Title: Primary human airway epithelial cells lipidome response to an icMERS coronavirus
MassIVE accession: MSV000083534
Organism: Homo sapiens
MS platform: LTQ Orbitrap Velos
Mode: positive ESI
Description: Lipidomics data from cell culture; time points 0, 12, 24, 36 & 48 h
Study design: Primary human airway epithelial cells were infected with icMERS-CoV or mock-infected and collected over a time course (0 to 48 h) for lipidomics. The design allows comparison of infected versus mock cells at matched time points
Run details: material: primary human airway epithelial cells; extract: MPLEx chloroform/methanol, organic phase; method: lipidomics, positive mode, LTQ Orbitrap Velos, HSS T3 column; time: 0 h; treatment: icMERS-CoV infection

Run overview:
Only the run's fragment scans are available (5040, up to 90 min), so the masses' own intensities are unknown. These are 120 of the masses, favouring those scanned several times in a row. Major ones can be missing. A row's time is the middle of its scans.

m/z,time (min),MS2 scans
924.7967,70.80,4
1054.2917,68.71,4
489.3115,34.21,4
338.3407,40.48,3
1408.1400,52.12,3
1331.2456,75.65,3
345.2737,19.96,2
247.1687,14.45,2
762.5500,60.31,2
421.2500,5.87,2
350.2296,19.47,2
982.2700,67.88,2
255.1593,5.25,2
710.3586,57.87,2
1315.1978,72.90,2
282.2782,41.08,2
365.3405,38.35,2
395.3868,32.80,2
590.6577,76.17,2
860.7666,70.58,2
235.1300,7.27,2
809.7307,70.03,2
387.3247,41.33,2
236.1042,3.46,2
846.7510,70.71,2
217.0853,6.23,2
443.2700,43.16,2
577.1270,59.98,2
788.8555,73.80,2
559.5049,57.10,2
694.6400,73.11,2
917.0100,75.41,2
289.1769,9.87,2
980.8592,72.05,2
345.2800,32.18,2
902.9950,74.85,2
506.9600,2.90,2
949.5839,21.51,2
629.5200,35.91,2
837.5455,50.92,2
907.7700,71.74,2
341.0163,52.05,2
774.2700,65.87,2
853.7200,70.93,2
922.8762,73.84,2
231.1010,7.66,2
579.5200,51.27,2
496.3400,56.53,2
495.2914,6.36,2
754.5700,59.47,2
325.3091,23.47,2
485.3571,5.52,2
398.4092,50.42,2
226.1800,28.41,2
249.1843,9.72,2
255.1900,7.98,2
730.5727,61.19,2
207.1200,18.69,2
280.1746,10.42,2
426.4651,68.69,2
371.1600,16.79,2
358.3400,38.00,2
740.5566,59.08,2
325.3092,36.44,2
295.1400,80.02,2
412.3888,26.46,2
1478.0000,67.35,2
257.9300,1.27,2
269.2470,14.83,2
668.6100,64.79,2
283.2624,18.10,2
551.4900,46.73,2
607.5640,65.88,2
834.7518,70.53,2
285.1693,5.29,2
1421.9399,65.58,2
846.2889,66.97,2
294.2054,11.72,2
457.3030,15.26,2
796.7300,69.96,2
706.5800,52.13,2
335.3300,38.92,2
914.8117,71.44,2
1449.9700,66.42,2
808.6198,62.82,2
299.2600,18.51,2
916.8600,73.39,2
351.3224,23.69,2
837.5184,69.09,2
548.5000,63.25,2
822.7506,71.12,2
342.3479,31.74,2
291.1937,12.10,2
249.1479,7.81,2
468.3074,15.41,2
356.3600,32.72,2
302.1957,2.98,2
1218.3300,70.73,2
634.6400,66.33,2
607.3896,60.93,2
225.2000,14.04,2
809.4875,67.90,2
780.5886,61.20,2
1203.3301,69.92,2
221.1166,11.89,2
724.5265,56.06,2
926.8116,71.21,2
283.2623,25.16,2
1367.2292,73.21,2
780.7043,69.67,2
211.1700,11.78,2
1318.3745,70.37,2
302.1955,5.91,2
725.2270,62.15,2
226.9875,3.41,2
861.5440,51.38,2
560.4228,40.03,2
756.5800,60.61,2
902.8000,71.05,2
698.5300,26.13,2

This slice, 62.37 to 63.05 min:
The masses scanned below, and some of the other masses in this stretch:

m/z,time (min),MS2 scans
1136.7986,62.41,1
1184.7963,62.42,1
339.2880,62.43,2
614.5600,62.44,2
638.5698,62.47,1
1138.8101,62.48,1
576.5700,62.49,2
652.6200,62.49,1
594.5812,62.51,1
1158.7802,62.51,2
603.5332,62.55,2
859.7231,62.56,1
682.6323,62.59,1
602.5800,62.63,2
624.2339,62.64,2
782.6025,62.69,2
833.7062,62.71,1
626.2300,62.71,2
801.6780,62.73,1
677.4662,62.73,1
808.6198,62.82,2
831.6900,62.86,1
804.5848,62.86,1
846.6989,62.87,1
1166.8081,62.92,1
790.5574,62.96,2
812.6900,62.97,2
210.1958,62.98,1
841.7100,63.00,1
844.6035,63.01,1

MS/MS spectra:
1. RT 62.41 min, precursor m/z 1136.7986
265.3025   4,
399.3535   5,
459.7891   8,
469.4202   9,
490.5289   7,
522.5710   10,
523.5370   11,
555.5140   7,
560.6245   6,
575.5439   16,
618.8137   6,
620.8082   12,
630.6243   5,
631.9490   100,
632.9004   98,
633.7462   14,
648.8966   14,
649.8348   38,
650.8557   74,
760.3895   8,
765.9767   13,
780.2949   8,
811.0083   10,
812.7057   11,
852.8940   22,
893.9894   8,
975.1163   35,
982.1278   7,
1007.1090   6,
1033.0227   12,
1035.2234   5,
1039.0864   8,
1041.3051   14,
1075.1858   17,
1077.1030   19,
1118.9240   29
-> Ion formula probably C60H114NO18+. Another ion of the same compound would help confirm this. Some main peaks are unassigned, so the spectrum may be mixed.

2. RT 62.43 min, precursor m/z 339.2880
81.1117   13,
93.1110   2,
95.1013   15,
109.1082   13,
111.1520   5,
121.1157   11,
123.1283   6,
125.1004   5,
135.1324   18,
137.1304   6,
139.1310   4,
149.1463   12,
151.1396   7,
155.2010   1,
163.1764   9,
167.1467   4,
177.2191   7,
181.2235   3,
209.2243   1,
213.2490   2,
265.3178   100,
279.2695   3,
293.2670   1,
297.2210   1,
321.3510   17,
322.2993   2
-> Composition C21H39O3+; not identified further. A better scan would help confirm this. Some main peaks are unassigned, so the spectrum may be mixed.

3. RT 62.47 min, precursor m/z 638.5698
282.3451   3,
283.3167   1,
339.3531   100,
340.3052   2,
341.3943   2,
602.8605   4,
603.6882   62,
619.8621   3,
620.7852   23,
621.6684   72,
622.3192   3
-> Composition C39H76NO5+; not identified further. A better scan would help confirm this. Some main peaks are unassigned, so the spectrum may be mixed.

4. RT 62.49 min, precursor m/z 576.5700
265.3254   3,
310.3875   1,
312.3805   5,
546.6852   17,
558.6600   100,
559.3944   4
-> Likely inorganic or metal-containing ion. (p = 0.65)

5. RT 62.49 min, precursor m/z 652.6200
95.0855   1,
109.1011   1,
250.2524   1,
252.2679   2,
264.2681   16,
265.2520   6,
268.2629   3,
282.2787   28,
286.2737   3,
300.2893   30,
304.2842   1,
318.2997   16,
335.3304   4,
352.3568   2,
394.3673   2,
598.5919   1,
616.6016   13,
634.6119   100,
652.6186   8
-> Tentatively the lipid Cer 41:1;O3 (C41H81NO4, [M+H]+). (p = 0.54).
Peak formulas, by exact mass: 264.2681 C18H34N+; 265.2520 C18H33O+; 282.2787 C18H36NO+; 300.2893 C18H38NO2+; 318.2997 C18H40NO3+; 616.6016 C41H78NO2+ (loss of 2 H2O); 634.6119 C41H80NO3+ (loss of H2O); 652.6186 C41H82NO4+ precursor

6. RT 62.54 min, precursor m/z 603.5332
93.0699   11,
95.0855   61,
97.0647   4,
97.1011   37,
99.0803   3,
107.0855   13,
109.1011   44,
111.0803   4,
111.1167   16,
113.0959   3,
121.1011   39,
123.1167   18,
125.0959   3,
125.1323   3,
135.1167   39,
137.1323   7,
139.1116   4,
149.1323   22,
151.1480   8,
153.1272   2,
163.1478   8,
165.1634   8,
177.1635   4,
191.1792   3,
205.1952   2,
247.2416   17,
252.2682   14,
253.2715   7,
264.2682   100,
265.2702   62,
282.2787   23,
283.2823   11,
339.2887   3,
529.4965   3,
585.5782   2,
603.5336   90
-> Small ions: 165.1634 C12H21+, 163.1478 C12H19+, 151.1480 C11H19+, 149.1323 C11H17+, 137.1323 C10H17+, 135.1167 C10H15+, 123.1167 C9H15+, 121.1011 C9H13+, 111.1167 C8H15+, 109.1011 C8H13+, 107.0855 C8H11+, 97.1011 C7H13+, 95.0855 C7H11+, 93.0699 C7H9+. Formula: undetermined. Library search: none.

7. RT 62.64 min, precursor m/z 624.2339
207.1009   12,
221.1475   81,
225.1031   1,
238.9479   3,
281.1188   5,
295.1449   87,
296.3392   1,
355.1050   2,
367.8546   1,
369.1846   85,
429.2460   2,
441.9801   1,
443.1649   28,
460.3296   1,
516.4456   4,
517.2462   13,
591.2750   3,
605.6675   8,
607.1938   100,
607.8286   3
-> Likely siloxane background ion. A better scan would help confirm this. (p = 0.93)

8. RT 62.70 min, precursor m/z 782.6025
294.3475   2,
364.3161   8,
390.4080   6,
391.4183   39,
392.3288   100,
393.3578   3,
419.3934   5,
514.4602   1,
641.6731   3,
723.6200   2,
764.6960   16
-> Ion formula probably C45H85NO7P+. (p = 0.72).
Peak formulas, by exact mass: 390.4080 C27H52N+; 392.3288 C21H47NO3P+

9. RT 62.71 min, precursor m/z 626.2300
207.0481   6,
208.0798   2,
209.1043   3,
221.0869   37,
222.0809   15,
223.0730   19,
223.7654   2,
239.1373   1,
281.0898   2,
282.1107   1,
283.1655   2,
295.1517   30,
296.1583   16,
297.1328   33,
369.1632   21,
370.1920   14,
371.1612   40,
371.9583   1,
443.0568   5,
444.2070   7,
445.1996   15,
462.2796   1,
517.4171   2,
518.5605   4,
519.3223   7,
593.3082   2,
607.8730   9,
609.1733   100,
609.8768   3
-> Likely siloxane background ion. A better scan would help confirm this. (p = 0.93)

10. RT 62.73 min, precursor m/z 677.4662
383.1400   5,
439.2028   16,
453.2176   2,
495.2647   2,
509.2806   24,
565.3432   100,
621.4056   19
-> Ion formula probably C43H66O4P+. (p = 0.52).
Peak formulas, by exact mass: 383.1400 C22H24O4P+; 439.2028 C26H32O4P+; 509.2806 C31H42O4P+; 565.3432 C35H50O4P+; 621.4056 C39H58O4P+ (loss of C4H8)

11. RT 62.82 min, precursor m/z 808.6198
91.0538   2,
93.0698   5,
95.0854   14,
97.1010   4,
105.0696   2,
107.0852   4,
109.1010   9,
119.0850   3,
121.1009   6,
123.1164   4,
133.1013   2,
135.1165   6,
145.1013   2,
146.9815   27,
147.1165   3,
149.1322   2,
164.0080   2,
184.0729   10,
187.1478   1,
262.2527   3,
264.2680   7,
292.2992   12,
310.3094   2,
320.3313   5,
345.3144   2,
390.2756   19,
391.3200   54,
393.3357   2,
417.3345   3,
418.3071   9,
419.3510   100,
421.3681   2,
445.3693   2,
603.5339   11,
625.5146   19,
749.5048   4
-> Composition C47H87NO7P+; not identified further. (p = 0.96).
Peak formulas, by exact mass: 93.0698 C7H9+; 95.0854 C7H11+; 107.0852 C8H11+; 109.1010 C8H13+; 121.1009 C9H13+; 135.1165 C10H15+; 184.0729 C5H15NO4P+; 264.2680 C18H34N+; 292.2992 C20H38N+; 320.3313 C22H42N+; 390.2756 C20H41NO4P+; 391.3200 C25H43O3+; 418.3071 C22H45NO4P+; 419.3510 C27H47O3+; 603.5339 C39H71O4+; 625.5146 C34H74O7P+

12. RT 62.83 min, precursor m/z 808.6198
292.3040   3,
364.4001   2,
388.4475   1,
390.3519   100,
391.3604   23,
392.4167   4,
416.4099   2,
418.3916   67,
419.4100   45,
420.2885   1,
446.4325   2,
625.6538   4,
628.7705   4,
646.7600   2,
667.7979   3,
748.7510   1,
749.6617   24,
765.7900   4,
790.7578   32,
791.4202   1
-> Composition C47H87NO7P+; not identified further. A better scan would help confirm this.

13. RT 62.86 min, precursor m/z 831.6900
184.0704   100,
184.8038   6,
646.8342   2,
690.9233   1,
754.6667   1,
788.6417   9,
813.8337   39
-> Ion formula probably C47H96N2O7P+.

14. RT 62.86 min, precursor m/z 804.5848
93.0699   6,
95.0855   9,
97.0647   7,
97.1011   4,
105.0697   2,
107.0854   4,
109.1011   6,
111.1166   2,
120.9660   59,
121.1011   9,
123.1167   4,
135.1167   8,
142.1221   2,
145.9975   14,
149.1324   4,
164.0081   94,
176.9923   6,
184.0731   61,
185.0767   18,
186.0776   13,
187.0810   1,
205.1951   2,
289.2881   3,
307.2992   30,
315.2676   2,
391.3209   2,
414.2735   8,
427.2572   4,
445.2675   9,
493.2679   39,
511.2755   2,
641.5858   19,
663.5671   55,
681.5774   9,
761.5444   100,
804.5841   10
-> Ion formula probably C45H84NNaO7P+. (p = 0.74). Class: Glycerophospholipids.
Peak formulas, by exact mass: 93.0699 C7H9+; 95.0855 C7H11+; 97.0647 C6H9O+; 97.1011 C7H13+; 107.0854 C8H11+; 109.1011 C8H13+; 121.1011 C9H13+; 123.1167 C9H15+; 135.1167 C10H15+; 145.9975 C2H6NNaO3P+; 149.1324 C11H17+; 164.0081 C2H8NNaO4P+; 176.9923 C3H7NaO5P+; 307.2992 C21H39O+; 414.2735 C20H42NNaO4P+; 445.2675 C21H43NaO6P+; 493.2679 C25H43NaO6P+; 663.5671 C43H76NaO3+; 761.5444 C43H79NaO7P+ (loss of C2H5N); 804.5841 C45H84NNaO7P+ precursor

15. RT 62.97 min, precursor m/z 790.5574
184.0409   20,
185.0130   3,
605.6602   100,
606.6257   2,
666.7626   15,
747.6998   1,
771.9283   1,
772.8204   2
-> Composition C42H81NO10P+; not identified further. A better scan would help confirm this. Some main peaks are unassigned, so the spectrum may be mixed.

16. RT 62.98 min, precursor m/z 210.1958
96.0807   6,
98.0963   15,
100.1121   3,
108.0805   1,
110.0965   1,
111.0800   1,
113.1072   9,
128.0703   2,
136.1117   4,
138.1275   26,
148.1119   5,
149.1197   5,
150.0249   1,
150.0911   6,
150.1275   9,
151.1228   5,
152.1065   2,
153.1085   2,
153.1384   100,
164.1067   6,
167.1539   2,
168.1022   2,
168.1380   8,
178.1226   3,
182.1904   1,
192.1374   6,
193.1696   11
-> Ion C12H24N3+, likely [M+H]+ of C12H23N3; structure open. (p = 0.85).
Peak formulas, by exact mass: 96.0807 C6H10N+; 98.0963 C6H12N+; 113.1072 C6H13N2+ (loss of C6H11N); 138.1275 C9H16N+ (loss of C3H8N2); 150.1275 C10H16N+ (loss of C2H8N2); 151.1228 C9H15N2+ (loss of C3H9N); 153.1384 C9H17N2+ (loss of C3H7N); 193.1696 C12H21N2+ (loss of NH3)

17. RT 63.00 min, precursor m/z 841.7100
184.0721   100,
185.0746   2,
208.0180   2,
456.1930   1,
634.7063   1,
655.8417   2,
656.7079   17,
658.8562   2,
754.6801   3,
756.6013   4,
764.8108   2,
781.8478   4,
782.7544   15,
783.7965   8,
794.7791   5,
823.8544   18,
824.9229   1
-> SM 44:2;O2, C49H97N2O6P, [M+H]+; sphingomyelin by its class-specific fragments.
Peak formulas, by exact mass: 184.0721 C5H15NO4P+; 656.7079 C46H90N+

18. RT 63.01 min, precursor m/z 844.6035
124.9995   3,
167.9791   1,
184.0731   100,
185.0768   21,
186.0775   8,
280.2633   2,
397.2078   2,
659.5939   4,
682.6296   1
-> Ion C46H87NO10P+, likely [M+H]+ of C46H86NO10P; structure open. (p = 0.97). Class: Glycerophospholipids.
Peak formulas, by exact mass: 184.0731 C5H15NO4P+

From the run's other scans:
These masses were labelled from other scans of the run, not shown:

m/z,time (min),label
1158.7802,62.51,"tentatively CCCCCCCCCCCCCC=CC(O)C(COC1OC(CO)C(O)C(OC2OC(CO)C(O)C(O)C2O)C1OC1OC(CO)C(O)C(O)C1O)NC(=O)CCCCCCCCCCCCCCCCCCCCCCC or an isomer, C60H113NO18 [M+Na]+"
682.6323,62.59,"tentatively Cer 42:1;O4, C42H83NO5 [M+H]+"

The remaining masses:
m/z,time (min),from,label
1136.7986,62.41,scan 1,tentatively C60H114NO18+ (the spectrum may be mixed)
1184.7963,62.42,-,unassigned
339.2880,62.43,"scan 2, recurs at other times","probably C21H39O3+ (the spectrum may be mixed) (perhaps background, or a peak's tail)"
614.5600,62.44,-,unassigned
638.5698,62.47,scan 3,probably C39H76NO5+ (the spectrum may be mixed)
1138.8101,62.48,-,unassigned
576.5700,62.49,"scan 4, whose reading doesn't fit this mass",unassigned
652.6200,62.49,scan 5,"tentatively Cer 41:1;O3, C41H81NO4 [M+H]+"
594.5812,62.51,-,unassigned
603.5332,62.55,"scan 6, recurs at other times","unassigned (perhaps background, or a peak's tail)"
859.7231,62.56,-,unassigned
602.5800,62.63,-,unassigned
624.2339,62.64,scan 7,probably a siloxane background ion
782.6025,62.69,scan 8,tentatively C45H85NO7P+
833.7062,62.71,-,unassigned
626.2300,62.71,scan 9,probably a siloxane background ion
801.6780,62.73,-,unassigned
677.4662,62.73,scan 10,tentatively C43H66O4P+
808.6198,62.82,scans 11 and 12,C47H87NO7P+
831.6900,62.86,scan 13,tentatively C47H96N2O7P+
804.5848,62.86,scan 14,tentatively C45H84NNaO7P+
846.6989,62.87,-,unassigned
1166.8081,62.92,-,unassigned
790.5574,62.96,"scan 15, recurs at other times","probably C42H81NO10P+ (the spectrum may be mixed) (perhaps background, or a peak's tail)"
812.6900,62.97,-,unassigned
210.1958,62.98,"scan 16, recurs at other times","probably C12H23N3 [M+H]+ (perhaps background, or a peak's tail)"
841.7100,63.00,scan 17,"SM 44:2;O2, C49H97N2O6P [M+H]+"
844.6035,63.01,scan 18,probably C46H86NO10P [M+H]+